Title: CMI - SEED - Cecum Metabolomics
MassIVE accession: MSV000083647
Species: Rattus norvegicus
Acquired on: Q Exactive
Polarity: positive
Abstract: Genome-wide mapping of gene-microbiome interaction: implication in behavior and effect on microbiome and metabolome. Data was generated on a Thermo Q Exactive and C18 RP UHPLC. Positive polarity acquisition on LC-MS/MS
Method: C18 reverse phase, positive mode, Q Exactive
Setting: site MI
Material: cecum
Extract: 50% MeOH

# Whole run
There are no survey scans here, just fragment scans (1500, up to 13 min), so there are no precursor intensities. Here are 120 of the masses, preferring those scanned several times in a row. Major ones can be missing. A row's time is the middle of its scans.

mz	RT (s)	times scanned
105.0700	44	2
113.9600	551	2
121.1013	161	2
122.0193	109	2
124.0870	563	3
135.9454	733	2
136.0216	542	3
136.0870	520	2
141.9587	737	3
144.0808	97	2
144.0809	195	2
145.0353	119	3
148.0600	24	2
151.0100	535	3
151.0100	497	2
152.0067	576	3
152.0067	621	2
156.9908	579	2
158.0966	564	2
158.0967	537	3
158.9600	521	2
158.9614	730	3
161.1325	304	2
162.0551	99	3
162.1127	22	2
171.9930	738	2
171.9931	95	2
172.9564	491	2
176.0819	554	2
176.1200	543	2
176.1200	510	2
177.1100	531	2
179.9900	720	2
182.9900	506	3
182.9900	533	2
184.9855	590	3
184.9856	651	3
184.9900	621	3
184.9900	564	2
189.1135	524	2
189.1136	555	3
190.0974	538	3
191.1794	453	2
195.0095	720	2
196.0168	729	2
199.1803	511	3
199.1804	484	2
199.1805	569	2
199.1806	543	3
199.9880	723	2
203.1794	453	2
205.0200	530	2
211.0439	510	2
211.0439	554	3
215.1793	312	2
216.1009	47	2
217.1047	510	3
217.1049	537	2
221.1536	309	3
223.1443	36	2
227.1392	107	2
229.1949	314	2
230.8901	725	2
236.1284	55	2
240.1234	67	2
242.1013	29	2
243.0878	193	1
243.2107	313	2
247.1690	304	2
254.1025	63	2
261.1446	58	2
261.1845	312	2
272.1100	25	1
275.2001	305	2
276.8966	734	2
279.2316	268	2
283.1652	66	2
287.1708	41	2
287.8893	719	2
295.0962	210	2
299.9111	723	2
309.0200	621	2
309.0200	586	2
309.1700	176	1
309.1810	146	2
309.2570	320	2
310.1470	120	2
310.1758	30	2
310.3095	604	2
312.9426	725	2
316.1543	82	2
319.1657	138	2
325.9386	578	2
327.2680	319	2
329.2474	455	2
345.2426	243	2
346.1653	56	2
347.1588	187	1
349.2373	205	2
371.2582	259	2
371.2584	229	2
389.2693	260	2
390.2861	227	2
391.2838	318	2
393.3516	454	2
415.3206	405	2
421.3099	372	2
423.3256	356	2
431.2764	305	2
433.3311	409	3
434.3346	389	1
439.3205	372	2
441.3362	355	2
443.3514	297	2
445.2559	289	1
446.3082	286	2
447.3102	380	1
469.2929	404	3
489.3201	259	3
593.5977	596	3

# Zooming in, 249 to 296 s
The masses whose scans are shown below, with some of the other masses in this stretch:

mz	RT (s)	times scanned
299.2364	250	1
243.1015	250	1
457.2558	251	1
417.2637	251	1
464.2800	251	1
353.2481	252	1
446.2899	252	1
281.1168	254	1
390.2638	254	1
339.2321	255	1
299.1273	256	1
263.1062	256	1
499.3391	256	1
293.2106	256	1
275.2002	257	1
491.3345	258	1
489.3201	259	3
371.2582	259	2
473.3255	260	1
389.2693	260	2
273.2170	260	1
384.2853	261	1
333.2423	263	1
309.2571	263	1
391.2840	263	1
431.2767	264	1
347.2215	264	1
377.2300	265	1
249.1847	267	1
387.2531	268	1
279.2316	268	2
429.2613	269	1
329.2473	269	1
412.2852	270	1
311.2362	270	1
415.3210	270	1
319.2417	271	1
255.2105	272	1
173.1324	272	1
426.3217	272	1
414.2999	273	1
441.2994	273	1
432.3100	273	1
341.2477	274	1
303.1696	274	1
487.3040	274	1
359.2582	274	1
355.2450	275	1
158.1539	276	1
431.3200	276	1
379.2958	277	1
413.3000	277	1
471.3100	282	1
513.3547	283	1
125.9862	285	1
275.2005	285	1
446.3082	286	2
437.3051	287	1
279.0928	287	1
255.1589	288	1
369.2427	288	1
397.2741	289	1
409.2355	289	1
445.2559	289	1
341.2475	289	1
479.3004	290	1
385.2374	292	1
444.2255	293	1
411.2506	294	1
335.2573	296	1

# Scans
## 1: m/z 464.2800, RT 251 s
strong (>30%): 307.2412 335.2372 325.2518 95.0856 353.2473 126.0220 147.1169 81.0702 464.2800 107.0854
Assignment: Precursor loses C5H7NO3 to 335.2372. Formula candidates: C29H38NO4+ 0.81. If right, neutral C29H37NO4, [M+H]+. Assuming C29H38NO4+: fragment formulas: 353.2473 C24H33O2+, 335.2372 C24H31O+, 325.2518 C23H33O+, 307.2412 C23H31+, 147.1169 C11H15+, 107.0854 C8H11+, 95.0856 C7H11+, 81.0702 C6H9+.

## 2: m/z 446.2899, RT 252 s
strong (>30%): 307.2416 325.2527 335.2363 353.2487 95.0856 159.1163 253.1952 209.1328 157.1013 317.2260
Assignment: Composition C26H40NO5+; not identified further. Class: Steroids and steroid derivatives.
Structure candidates, most likely first: 6% Glyco-delta22-omega-muricholic acid, CC(C=CC(=O)NCC(=O)O)C1CCC2C3C(O)C(O)C4CC(O)CCC4(C)C3CCC12C as [M+H-H2O]+; 4% CC(=CCC(=O)NCC(=O)O)C1CCC2C3C(=O)CC4CC(O)CCC4(C)C3CCC12C as [M+H]+ (in silico); 90% not listed
Fragment ions: 353.2487 = C24H33O2+ (C2H7NO3 lost); 335.2363 = C24H31O+; 325.2527 = C23H33O+ (C3H7NO4 lost); 317.2260 = C24H29+; 307.2416 = C23H31+ (C3H9NO5 lost); 253.1952 = C19H25+ (C7H15NO5 lost); 209.1328 = C16H17+; 159.1163 = C12H15+; 157.1013 = C12H13+; 95.0856 = C7H11+

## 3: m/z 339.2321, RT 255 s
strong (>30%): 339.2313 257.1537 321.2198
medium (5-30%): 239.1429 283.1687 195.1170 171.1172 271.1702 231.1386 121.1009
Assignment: Ion formula probably C23H31O2+.
Fragment ions: 339.2313 = C23H31O2+ precursor; 283.1687 = C19H23O2+ (C4H8 lost); 271.1702 = C18H23O2+ (C5H8 lost); 257.1537 = C17H21O2+ (C6H10 lost); 239.1429 = C17H19O+ (C6H12O lost); 231.1386 = C15H19O2+ (C8H12 lost); 195.1170 = C15H15+ (C8H16O2 lost); 171.1172 = C13H15+ (C10H16O2 lost); 121.1009 = C9H13+

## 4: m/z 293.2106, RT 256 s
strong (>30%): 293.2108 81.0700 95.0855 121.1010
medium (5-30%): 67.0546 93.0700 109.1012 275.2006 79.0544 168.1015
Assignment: Composition C18H29O3+; not identified further. Class: Fatty Acyls.
Fragment ions: 293.2108 = C18H29O3+ precursor; 275.2006 = C18H27O2+ (H2O lost); 121.1010 = C9H13+ (C9H16O3 lost); 109.1012 = C8H13+ (C10H16O3 lost); 95.0855 = C7H11+ (C11H18O3 lost); 93.0700 = C7H9+; 81.0700 = C6H9+; 79.0544 = C6H7+; 67.0546 = C5H7+

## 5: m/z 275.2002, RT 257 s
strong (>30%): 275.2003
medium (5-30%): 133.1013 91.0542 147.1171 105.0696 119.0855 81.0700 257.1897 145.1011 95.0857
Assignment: Composition C18H27O2+; not identified further. Class: Fatty Acyls.
Fragment ions: 275.2003 = C18H27O2+ precursor; 257.1897 = C18H25O+ (H2O lost); 147.1171 = C11H15+ (C7H12O2 lost); 145.1011 = C11H13+ (C7H14O2 lost); 133.1013 = C10H13+ (C8H14O2 lost); 119.0855 = C9H11+ (C9H16O2 lost); 105.0696 = C8H9+ (C10H18O2 lost); 95.0857 = C7H11+ (C11H16O2 lost); 91.0542 = C7H7+ (C11H20O2 lost); 81.0700 = C6H9+ (C12H18O2 lost)

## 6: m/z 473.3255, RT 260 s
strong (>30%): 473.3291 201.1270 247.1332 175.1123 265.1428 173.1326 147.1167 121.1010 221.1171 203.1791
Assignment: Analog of Platanic acid (CC(=O)C1CCC2(C(=O)O)CCC3(C)C(CCC4C5(C)CCC(O)C(C)(C)C5CCC43C)C12); mass difference +13.9793, +O -H2. That gives C29H44O5 ([M+H]+). Treat the relationship as a lead only.
Fragment ions: 473.3291 = C29H45O5+ precursor; 247.1332 = C15H19O3+; 221.1171 = C13H17O3+; 203.1791 = C15H23+; 201.1270 = C14H17O+; 175.1123 = C12H15O+; 173.1326 = C13H17+; 147.1167 = C11H15+; 121.1010 = C9H13+

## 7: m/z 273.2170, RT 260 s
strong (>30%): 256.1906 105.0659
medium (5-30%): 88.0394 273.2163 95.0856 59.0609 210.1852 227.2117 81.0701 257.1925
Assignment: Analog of Ser-C11:0 (CCCCCCCCCCC(=O)NC(CO)C(=O)O); mass difference -0.9840, +HN -O. Ion C14H29N2O3+, neutral C14H28N2O3. The link is tentative.
Fragment ions: 273.2163 = C14H29N2O3+ precursor; 256.1906 = C14H26NO3+ (NH3 lost); 105.0659 = C3H9N2O2+ (C11H20O lost); 95.0856 = C7H11+ (C7H18N2O3 lost); 88.0394 = C3H6NO2+ (C11H23NO lost); 81.0701 = C6H9+ (C8H20N2O3 lost); 59.0609 = C2H7N2+

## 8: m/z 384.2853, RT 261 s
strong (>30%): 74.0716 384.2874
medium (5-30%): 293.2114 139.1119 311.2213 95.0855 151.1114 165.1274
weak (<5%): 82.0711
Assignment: Ion C20H38N3O4+, likely [M+H]+ of C20H37N3O4; structure open.
Fragment ions: 384.2874 = C20H38N3O4+ precursor; 311.2213 = C18H31O4+ (C2H7N3 lost); 293.2114 = C18H29O3+ (C2H9N3O lost); 165.1274 = C11H17O+; 151.1114 = C10H15O+; 139.1119 = C9H15O+; 95.0855 = C7H11+

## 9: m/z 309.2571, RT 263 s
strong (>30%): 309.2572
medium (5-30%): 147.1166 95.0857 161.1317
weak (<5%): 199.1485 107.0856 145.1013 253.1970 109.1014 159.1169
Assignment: Composition C23H33+; not identified further. Possibly formed in the source.
Fragment ions: 309.2572 = C23H33+ precursor; 199.1485 = C15H19+ (C8H14 lost); 161.1317 = C12H17+ (C11H16 lost); 159.1169 = C12H15+ (C11H18 lost); 147.1166 = C11H15+ (C12H18 lost); 145.1013 = C11H13+ (C12H20 lost); 109.1014 = C8H13+; 107.0856 = C8H11+; 95.0857 = C7H11+

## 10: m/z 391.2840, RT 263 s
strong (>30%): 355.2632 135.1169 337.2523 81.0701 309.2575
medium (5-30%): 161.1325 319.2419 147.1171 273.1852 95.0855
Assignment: Ion C24H39O4+, likely [M+H]+ of C24H38O4; structure open. Class: Steroids and steroid derivatives.
Structure candidates for C24H38O4 [M+H]+, most likely first: 6% 3beta,6beta-Dihydroxychol-4-en-24-oic Acid, CC(CCC(=O)O)C1CCC2C3CC(O)C4=CC(O)CCC4(C)C3CCC12C; 6% 3beta,7beta-Dihydroxychol-5-en-24-oic Acid, CC(CCC(=O)O)C1CCC2C3C(O)C=C4CC(O)CCC4(C)C3CCC12C; 88% not listed
Fragment ions: 355.2632 = C24H35O2+ (2 H2O lost); 337.2523 = C24H33O+ (3 H2O lost); 319.2419 = C24H31+; 309.2575 = C23H33+; 273.1852 = C18H25O2+ (C6H14O2 lost); 161.1325 = C12H17+; 147.1171 = C11H15+; 135.1169 = C10H15+; 95.0855 = C7H11+; 81.0701 = C6H9+

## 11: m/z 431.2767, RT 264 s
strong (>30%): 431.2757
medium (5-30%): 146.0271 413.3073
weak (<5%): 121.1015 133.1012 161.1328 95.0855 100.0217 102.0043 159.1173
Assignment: Ion formula probably C24H40NaO5+. A better scan would help confirm this.

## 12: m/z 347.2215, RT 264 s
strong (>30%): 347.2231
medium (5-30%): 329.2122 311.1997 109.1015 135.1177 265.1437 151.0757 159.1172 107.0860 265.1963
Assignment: Composition C21H31O4+; not identified further. Class: Steroids and steroid derivatives.
Structure candidates, most likely first: 22% 3a,11b,21-Trihydroxy-20-oxo-5b-pregnan-18-al, CC12CCC(O)CC1CCC1C2C(O)CC2(C=O)C(C(=O)CO)CCC12 as [M+H-H2O]+; 5% CC12CCC3C(CCC4CCCCC43C)C1=CC(=O)C2C(=O)C(O)O as [M+H]+; 4% CC12CCC(=O)C(C(=O)O)C1=CCC1C2CCC2(C)C1CCC2(C)O as [M+H]+; 3% CC12CC(=O)C3C(CCC4CC(O)CCC43C)C1CCC2C(=O)C=O as [M+H]+ (in silico); 66% not listed
Fragment ions: 347.2231 = C21H31O4+ precursor; 329.2122 = C21H29O3+ (H2O lost); 311.1997 = C21H27O2+ (2 H2O lost); 265.1963 = C20H25+; 265.1437 = C15H21O4+ (C6H10 lost); 159.1172 = C12H15+ (C9H16O4 lost); 151.0757 = C9H11O2+ (C12H20O2 lost); 135.1177 = C10H15+; 109.1015 = C8H13+; 107.0860 = C8H11+

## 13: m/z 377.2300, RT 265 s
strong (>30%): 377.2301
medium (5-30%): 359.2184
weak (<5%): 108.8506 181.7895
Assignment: Composition C20H34NaO5+; not identified further.
Fragment ions: 377.2301 = C20H34NaO5+ precursor; 359.2184 = C20H32NaO4+ (H2O lost)

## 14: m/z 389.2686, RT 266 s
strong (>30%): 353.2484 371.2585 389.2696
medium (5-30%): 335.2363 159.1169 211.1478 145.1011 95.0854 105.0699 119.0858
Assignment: Composition C24H37O4+; not identified further. Class: Steroids and steroid derivatives.
Fragment ions: 389.2696 = C24H37O4+ precursor; 371.2585 = C24H35O3+ (H2O lost); 353.2484 = C24H33O2+ (2 H2O lost); 335.2363 = C24H31O+ (3 H2O lost); 211.1478 = C16H19+ (C8H18O4 lost); 159.1169 = C12H15+; 145.1011 = C11H13+; 119.0858 = C9H11+; 105.0699 = C8H9+; 95.0854 = C7H11+

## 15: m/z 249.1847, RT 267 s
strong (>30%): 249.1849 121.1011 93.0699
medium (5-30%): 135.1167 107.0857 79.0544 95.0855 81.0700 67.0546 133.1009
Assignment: Composition C16H25O2+; not identified further.
Fragment ions: 249.1849 = C16H25O2+ precursor; 135.1167 = C10H15+ (C6H10O2 lost); 133.1009 = C10H13+ (C6H12O2 lost); 121.1011 = C9H13+ (C7H12O2 lost); 107.0857 = C8H11+ (C8H14O2 lost); 95.0855 = C7H11+ (C9H14O2 lost); 93.0699 = C7H9+ (C9H16O2 lost); 81.0700 = C6H9+ (C10H16O2 lost); 79.0544 = C6H7+ (C10H18O2 lost); 67.0546 = C5H7+ (C11H18O2 lost)

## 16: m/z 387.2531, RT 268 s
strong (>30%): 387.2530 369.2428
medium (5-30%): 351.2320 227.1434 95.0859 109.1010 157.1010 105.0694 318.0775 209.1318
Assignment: Composition C24H35O4+; not identified further. Class: Steroids and steroid derivatives.
Fragment ions: 387.2530 = C24H35O4+ precursor; 369.2428 = C24H33O3+ (H2O lost); 351.2320 = C24H31O2+ (2 H2O lost); 227.1434 = C16H19O+ (C8H16O3 lost); 209.1318 = C16H17+ (C8H18O4 lost); 157.1010 = C12H13+; 109.1010 = C8H13+; 105.0694 = C8H9+; 95.0859 = C7H11+

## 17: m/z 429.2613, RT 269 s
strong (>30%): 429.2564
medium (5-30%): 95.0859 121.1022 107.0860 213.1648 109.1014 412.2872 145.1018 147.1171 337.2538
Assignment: Low-mass fragments fit 147.1171 C11H15+, 145.1018 C11H13+, 109.1014 C8H13+, 107.0860 C8H11+, 95.0859 C7H11+.

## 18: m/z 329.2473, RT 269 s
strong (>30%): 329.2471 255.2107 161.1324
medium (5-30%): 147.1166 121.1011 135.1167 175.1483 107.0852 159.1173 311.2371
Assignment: Composition C22H33O2+; not identified further. Class: Steroids and steroid derivatives. Possibly formed in the source.
Fragment ions: 329.2471 = C22H33O2+ precursor; 311.2371 = C22H31O+ (H2O lost); 255.2107 = C19H27+ (C3H6O2 lost); 175.1483 = C13H19+ (C9H14O2 lost); 161.1324 = C12H17+ (C10H16O2 lost); 159.1173 = C12H15+ (C10H18O2 lost); 147.1166 = C11H15+ (C11H18O2 lost); 135.1167 = C10H15+ (C12H18O2 lost); 121.1011 = C9H13+; 107.0852 = C8H11+

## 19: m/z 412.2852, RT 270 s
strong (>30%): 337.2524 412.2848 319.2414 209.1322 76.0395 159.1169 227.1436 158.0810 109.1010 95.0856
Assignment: Composition C26H38NO3+; not identified further. Class: Steroids and steroid derivatives.
Fragment ions: 412.2848 = C26H38NO3+ precursor; 337.2524 = C24H33O+ (C2H5NO2 lost); 319.2414 = C24H31+ (C2H7NO3 lost); 227.1436 = C16H19O+ (C10H19NO2 lost); 209.1322 = C16H17+; 159.1169 = C12H15+; 158.0810 = C7H12NO3+; 109.1010 = C8H13+; 95.0856 = C7H11+; 76.0395 = C2H6NO2+

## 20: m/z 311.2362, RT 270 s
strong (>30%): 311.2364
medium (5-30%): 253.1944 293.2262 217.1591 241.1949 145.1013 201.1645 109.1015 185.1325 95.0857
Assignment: Composition C22H31O+; not identified further.
Fragment ions: 311.2364 = C22H31O+ precursor; 293.2262 = C22H29+ (H2O lost); 253.1944 = C19H25+ (C3H6O lost); 241.1949 = C18H25+ (C4H6O lost); 217.1591 = C15H21O+ (C7H10 lost); 201.1645 = C15H21+ (C7H10O lost); 185.1325 = C14H17+ (C8H14O lost); 145.1013 = C11H13+ (C11H18O lost); 109.1015 = C8H13+; 95.0857 = C7H11+

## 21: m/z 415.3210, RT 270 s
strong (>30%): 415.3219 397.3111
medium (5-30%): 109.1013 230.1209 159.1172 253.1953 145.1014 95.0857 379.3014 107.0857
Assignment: Composition C27H43O3+; not identified further. Class: Steroids and steroid derivatives.
Fragment ions: 415.3219 = C27H43O3+ precursor; 397.3111 = C27H41O2+ (H2O lost); 253.1953 = C19H25+ (C8H18O3 lost); 159.1172 = C12H15+; 145.1014 = C11H13+; 109.1013 = C8H13+; 107.0857 = C8H11+; 95.0857 = C7H11+

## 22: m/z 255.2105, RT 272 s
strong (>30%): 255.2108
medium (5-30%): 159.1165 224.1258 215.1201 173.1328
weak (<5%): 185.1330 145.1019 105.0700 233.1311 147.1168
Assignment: Composition C19H27+; not identified further.
Structure candidates, most likely first: 17% Androsterone, CC12CCC3C(CCC4CC(O)CCC43C)C1CCC2=O as [M+H-2H2O]+; 16% CC12CCCC1C1=CC=C3C=CCCC3(C)C1CC2 as [M+H]+; 67% not listed
Fragment ions: 255.2108 = C19H27+ precursor; 185.1330 = C14H17+ (C5H10 lost); 173.1328 = C13H17+ (C6H10 lost); 159.1165 = C12H15+ (C7H12 lost); 147.1168 = C11H15+ (C8H12 lost); 145.1019 = C11H13+ (C8H14 lost); 105.0700 = C8H9+ (C11H18 lost)

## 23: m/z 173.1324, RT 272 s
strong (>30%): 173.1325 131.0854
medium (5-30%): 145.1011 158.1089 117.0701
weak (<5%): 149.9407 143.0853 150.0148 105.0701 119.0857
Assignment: Composition C13H17+; not identified further.
Fragment ions: 173.1325 = C13H17+ precursor; 158.1089 = C12H14+•; 145.1011 = C11H13+ (C2H4 lost); 143.0853 = C11H11+ (C2H6 lost); 131.0854 = C10H11+ (C3H6 lost); 119.0857 = C9H11+ (C4H6 lost); 117.0701 = C9H9+ (C4H8 lost); 105.0701 = C8H9+ (C5H8 lost)

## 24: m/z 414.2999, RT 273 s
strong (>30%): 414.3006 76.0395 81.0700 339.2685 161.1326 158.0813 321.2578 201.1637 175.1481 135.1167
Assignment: Composition C26H40NO3+; not identified further. Class: Steroids and steroid derivatives.
Fragment ions: 414.3006 = C26H40NO3+ precursor; 339.2685 = C24H35O+ (C2H5NO2 lost); 321.2578 = C24H33+ (C2H7NO3 lost); 201.1637 = C15H21+; 175.1481 = C13H19+; 161.1326 = C12H17+; 158.0813 = C7H12NO3+; 135.1167 = C10H15+; 81.0700 = C6H9+; 76.0395 = C2H6NO2+

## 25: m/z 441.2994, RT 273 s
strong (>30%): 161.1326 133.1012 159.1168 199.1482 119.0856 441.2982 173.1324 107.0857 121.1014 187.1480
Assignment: Level 3: related to the [M+H-H2O]+ ion of Asiatic Acid, CC1CCC2(C(=O)O)CCC3(C)C(=CCC4C5(C)CC(O)C(O)C(C)(CO)C5CCC43C)C2C1C, with -C2H6 (-30.0470 Da). That gives C28H41O4+. The link is tentative.
Fragment ions: 441.2982 = C28H41O4+ precursor; 199.1482 = C15H19+; 187.1480 = C14H19+; 173.1324 = C13H17+; 161.1326 = C12H17+; 159.1168 = C12H15+; 133.1012 = C10H13+; 121.1014 = C9H13+; 119.0856 = C9H11+; 107.0857 = C8H11+

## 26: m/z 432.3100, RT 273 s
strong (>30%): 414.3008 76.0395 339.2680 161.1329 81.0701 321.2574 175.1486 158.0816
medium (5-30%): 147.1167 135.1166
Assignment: Level 2: Glycoursodeoxycholic acid | C26H43NO5 | [M+H-H2O]+ | CC(CCC(=O)NCC(=O)O)C1CCC2C3C(O)CC4CC(O)CCC4(C)C3CCC12C. (Lipids and lipid-like molecules / Steroids and steroid derivatives).
Fragment ions: 414.3008 = C26H40NO3+ (H2O lost); 339.2680 = C24H35O+ (C2H7NO3 lost); 321.2574 = C24H33+; 175.1486 = C13H19+; 161.1329 = C12H17+; 158.0816 = C7H12NO3+; 147.1167 = C11H15+; 135.1166 = C10H15+; 81.0701 = C6H9+; 76.0395 = C2H6NO2+

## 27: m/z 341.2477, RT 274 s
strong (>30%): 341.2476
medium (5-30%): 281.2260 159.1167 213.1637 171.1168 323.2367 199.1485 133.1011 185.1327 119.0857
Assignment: Composition C23H33O2+; not identified further. Class: Steroids and steroid derivatives.
Fragment ions: 341.2476 = C23H33O2+ precursor; 323.2367 = C23H31O+ (H2O lost); 281.2260 = C21H29+ (C2H4O2 lost); 213.1637 = C16H21+ (C7H12O2 lost); 199.1485 = C15H19+ (C8H14O2 lost); 185.1327 = C14H17+ (C9H16O2 lost); 171.1168 = C13H15+ (C10H18O2 lost); 159.1167 = C12H15+ (C11H18O2 lost); 133.1011 = C10H13+; 119.0857 = C9H11+

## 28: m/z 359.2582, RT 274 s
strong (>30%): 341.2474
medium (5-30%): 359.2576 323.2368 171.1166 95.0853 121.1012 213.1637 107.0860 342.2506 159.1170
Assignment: Likely Norcholic acid, CC(CC(=O)O)C1CCC2C3C(O)CC4CC(O)CCC4(C)C3CC(O)C12C (C23H38O5, [M+H-2H2O]+). Class: Steroids and steroid derivatives.
Structure candidates for C23H38O5 [M+H-2H2O]+, most likely first: 75% Norcholic acid, CC(CC(=O)O)C1CCC2C3C(O)CC4CC(O)CCC4(C)C3CC(O)C12C; 5% Noravicholic acid, CC(CC(=O)O)C1C(O)CC2C3C(O)CC4CC(O)CCC4(C)C3CCC21C; 20% not listed
Fragment ions: 359.2576 = C23H35O3+ precursor; 341.2474 = C23H33O2+ (H2O lost); 323.2368 = C23H31O+ (2 H2O lost); 213.1637 = C16H21+ (C7H14O3 lost); 171.1166 = C13H15+ (C10H20O3 lost); 159.1170 = C12H15+; 121.1012 = C9H13+; 107.0860 = C8H11+; 95.0853 = C7H11+

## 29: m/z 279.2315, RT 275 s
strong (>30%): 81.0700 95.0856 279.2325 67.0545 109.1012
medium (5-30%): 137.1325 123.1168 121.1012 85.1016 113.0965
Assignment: Composition C18H31O2+; not identified further. Class: Fatty Acyls.
Fragment ions: 279.2325 = C18H31O2+ precursor; 137.1325 = C10H17+ (C8H14O2 lost); 123.1168 = C9H15+ (C9H16O2 lost); 121.1012 = C9H13+ (C9H18O2 lost); 113.0965 = C7H13O+ (C11H18O lost); 109.1012 = C8H13+ (C10H18O2 lost); 95.0856 = C7H11+ (C11H20O2 lost); 85.1016 = C6H13+ (C12H18O2 lost); 81.0700 = C6H9+ (C12H22O2 lost); 67.0545 = C5H7+

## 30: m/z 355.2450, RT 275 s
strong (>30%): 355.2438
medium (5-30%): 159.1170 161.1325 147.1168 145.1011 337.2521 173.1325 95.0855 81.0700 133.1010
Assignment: Level 4: C18H36O5 | [M+Na]+.
Fragment ions: 355.2438 = C18H36NaO5+ precursor; 173.1325 = C13H17+; 161.1325 = C12H17+; 159.1170 = C12H15+; 147.1168 = C11H15+; 145.1011 = C11H13+; 133.1010 = C10H13+; 95.0855 = C7H11+; 81.0700 = C6H9+

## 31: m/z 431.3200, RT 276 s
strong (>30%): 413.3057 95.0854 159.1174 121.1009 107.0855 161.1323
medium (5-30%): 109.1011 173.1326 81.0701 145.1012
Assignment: Low-mass fragments fit 173.1326 C13H17+, 161.1323 C12H17+, 159.1174 C12H15+, 145.1012 C11H13+, 121.1009 C9H13+, 109.1011 C8H13+, 107.0855 C8H11+, 95.0854 C7H11+, 81.0701 C6H9+.

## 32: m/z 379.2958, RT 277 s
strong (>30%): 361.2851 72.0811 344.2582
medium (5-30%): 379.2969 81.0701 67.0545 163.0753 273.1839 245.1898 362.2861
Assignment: Ion C22H39N2O3+, likely [M+H]+ of C22H38N2O3; structure open.
Fragment ions: 379.2969 = C22H39N2O3+ precursor; 361.2851 = C22H37N2O2+ (H2O lost); 344.2582 = C22H34NO2+ (H2O + NH3 lost); 245.1898 = C17H25O+ (C5H14N2O2 lost); 163.0753 = C10H11O2+; 81.0701 = C6H9+; 72.0811 = C4H10N+; 67.0545 = C5H7+

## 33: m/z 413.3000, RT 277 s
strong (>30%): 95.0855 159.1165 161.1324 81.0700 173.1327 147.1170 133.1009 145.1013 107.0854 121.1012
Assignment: Low-mass fragments fit 173.1327 C13H17+, 161.1324 C12H17+, 159.1165 C12H15+, 147.1170 C11H15+, 145.1013 C11H13+, 133.1009 C10H13+, 121.1012 C9H13+, 107.0854 C8H11+, 95.0855 C7H11+, 81.0700 C6H9+. Formula candidates: C22H41N2O5+ 0.40.

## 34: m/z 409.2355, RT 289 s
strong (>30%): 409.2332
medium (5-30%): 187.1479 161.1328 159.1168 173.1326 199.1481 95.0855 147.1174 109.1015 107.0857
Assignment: Likely Bufalin, CC12CCC(O)CC1CCC1C2CCC2(C)C(c3ccc(=O)oc3)CCC12O (C24H34O4, [M+Na]+). A better scan would help confirm this.
Structure candidates for C24H34O4 [M+Na]+, most likely first: 78% Bufalin, CC12CCC(O)CC1CCC1C2CCC2(C)C(c3ccc(=O)oc3)CCC12O; 22% not listed
Fragment ions: 409.2332 = C24H34NaO4+ precursor; 199.1481 = C15H19+; 187.1479 = C14H19+; 173.1326 = C13H17+; 161.1328 = C12H17+; 159.1168 = C12H15+; 147.1174 = C11H15+; 109.1015 = C8H13+; 107.0857 = C8H11+; 95.0855 = C7H11+

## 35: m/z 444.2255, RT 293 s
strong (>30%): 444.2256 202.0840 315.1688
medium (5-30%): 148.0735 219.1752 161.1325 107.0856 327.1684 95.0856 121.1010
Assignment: Ion formula probably C25H31N3NaO3+. A better scan would help confirm this.
Fragment ions: 444.2256 = C25H31N3NaO3+ precursor; 327.1684 = C17H24N2NaO3+ (C8H7N lost); 315.1688 = C16H24N2NaO3+ (C9H7N lost); 219.1752 = C15H23O+; 202.0840 = C10H13NNaO2+; 161.1325 = C12H17+; 148.0735 = C7H11NNaO+; 121.1010 = C9H13+; 107.0856 = C8H11+; 95.0856 = C7H11+

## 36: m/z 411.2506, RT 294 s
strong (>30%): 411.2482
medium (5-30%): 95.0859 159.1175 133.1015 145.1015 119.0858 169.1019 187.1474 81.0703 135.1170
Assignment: Formula candidates: C19H40O7P+ 0.57. If right, neutral C19H39O7P, [M+H]+. Assuming C19H40O7P+: fragment formulas: 187.1474 C14H19+, 169.1019 C13H13+, 159.1175 C12H15+, 145.1015 C11H13+, 135.1170 C10H15+, 133.1015 C10H13+, 119.0858 C9H11+, 95.0859 C7H11+, 81.0703 C6H9+.

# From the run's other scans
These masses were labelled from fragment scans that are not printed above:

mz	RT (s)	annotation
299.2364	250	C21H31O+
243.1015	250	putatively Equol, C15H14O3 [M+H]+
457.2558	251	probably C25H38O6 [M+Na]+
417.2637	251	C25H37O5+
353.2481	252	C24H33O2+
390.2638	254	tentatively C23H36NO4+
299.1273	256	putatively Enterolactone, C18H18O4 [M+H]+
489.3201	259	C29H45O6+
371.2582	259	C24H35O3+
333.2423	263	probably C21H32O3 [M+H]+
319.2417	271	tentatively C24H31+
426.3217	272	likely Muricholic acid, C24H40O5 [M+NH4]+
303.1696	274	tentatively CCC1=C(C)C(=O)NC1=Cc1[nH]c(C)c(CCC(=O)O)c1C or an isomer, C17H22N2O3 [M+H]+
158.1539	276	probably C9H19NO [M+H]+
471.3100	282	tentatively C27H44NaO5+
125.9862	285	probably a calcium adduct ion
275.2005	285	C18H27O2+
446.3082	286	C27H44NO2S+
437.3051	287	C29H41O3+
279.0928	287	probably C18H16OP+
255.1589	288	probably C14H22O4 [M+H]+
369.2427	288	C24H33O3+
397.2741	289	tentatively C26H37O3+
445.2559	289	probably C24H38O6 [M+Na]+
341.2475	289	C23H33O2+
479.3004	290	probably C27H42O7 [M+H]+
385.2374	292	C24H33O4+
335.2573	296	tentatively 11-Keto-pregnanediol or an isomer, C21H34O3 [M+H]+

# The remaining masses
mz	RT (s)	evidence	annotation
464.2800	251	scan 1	unknown
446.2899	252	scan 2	C26H40NO5+
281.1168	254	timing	probably [M+H-H2O]+ of the molecule that gives 299.1273 (putatively Enterolactone)
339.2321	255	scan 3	tentatively C23H31O2+
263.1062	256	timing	probably [M+H-2H2O]+ of the molecule that gives 299.1273 (putatively Enterolactone)
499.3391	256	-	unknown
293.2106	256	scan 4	C18H29O3+
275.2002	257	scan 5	C18H27O2+
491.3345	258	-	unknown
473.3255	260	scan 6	probably C29H44O5 [M+H]+
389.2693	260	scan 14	C24H37O4+
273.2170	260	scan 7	C14H29N2O3+
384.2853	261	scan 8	probably C20H37N3O4 [M+H]+
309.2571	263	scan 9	probably C23H33+
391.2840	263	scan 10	probably C24H38O4 [M+H]+
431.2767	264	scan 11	tentatively C24H40NaO5+
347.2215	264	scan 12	C21H31O4+
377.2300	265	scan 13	C20H34NaO5+
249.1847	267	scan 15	C16H25O2+
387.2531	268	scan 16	C24H35O4+
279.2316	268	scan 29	C18H31O2+
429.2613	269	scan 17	unknown
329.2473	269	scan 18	C22H33O2+
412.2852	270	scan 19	C26H38NO3+
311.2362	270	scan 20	C22H31O+
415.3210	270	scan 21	C27H43O3+
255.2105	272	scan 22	C19H27+
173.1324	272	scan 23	C13H17+
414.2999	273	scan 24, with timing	probably [M+H-2H2O]+ of the molecule that gives 432.3100 (putatively Glycoursodeoxycholic acid)
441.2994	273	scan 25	C28H41O4+
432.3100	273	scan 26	putatively Glycoursodeoxycholic acid, C26H43NO5 [M+H-H2O]+
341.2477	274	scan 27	C23H33O2+
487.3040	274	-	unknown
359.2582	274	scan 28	likely Norcholic acid, C23H38O5 [M+H-2H2O]+
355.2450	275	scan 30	probably C18H36O5 [M+Na]+
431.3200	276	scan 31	unknown
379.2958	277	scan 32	probably C22H38N2O3 [M+H]+
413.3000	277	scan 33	unknown
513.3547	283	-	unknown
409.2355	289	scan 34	likely Bufalin, C24H34O4 [M+Na]+
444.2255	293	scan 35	tentatively C25H31N3NaO3+
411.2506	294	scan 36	unknown

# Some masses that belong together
- At 256 s, 3 masses probably come from one molecule, putatively Enterolactone (C18H18O4): 299.1273 [M+H]+, 281.1168 [M+H-H2O]+ and 263.1062 [M+H-2H2O]+.
- At 273 s, 2 masses probably come from one molecule, putatively Glycoursodeoxycholic acid (C26H43NO5): 432.3100 [M+H-H2O]+ and 414.2999 [M+H-2H2O]+.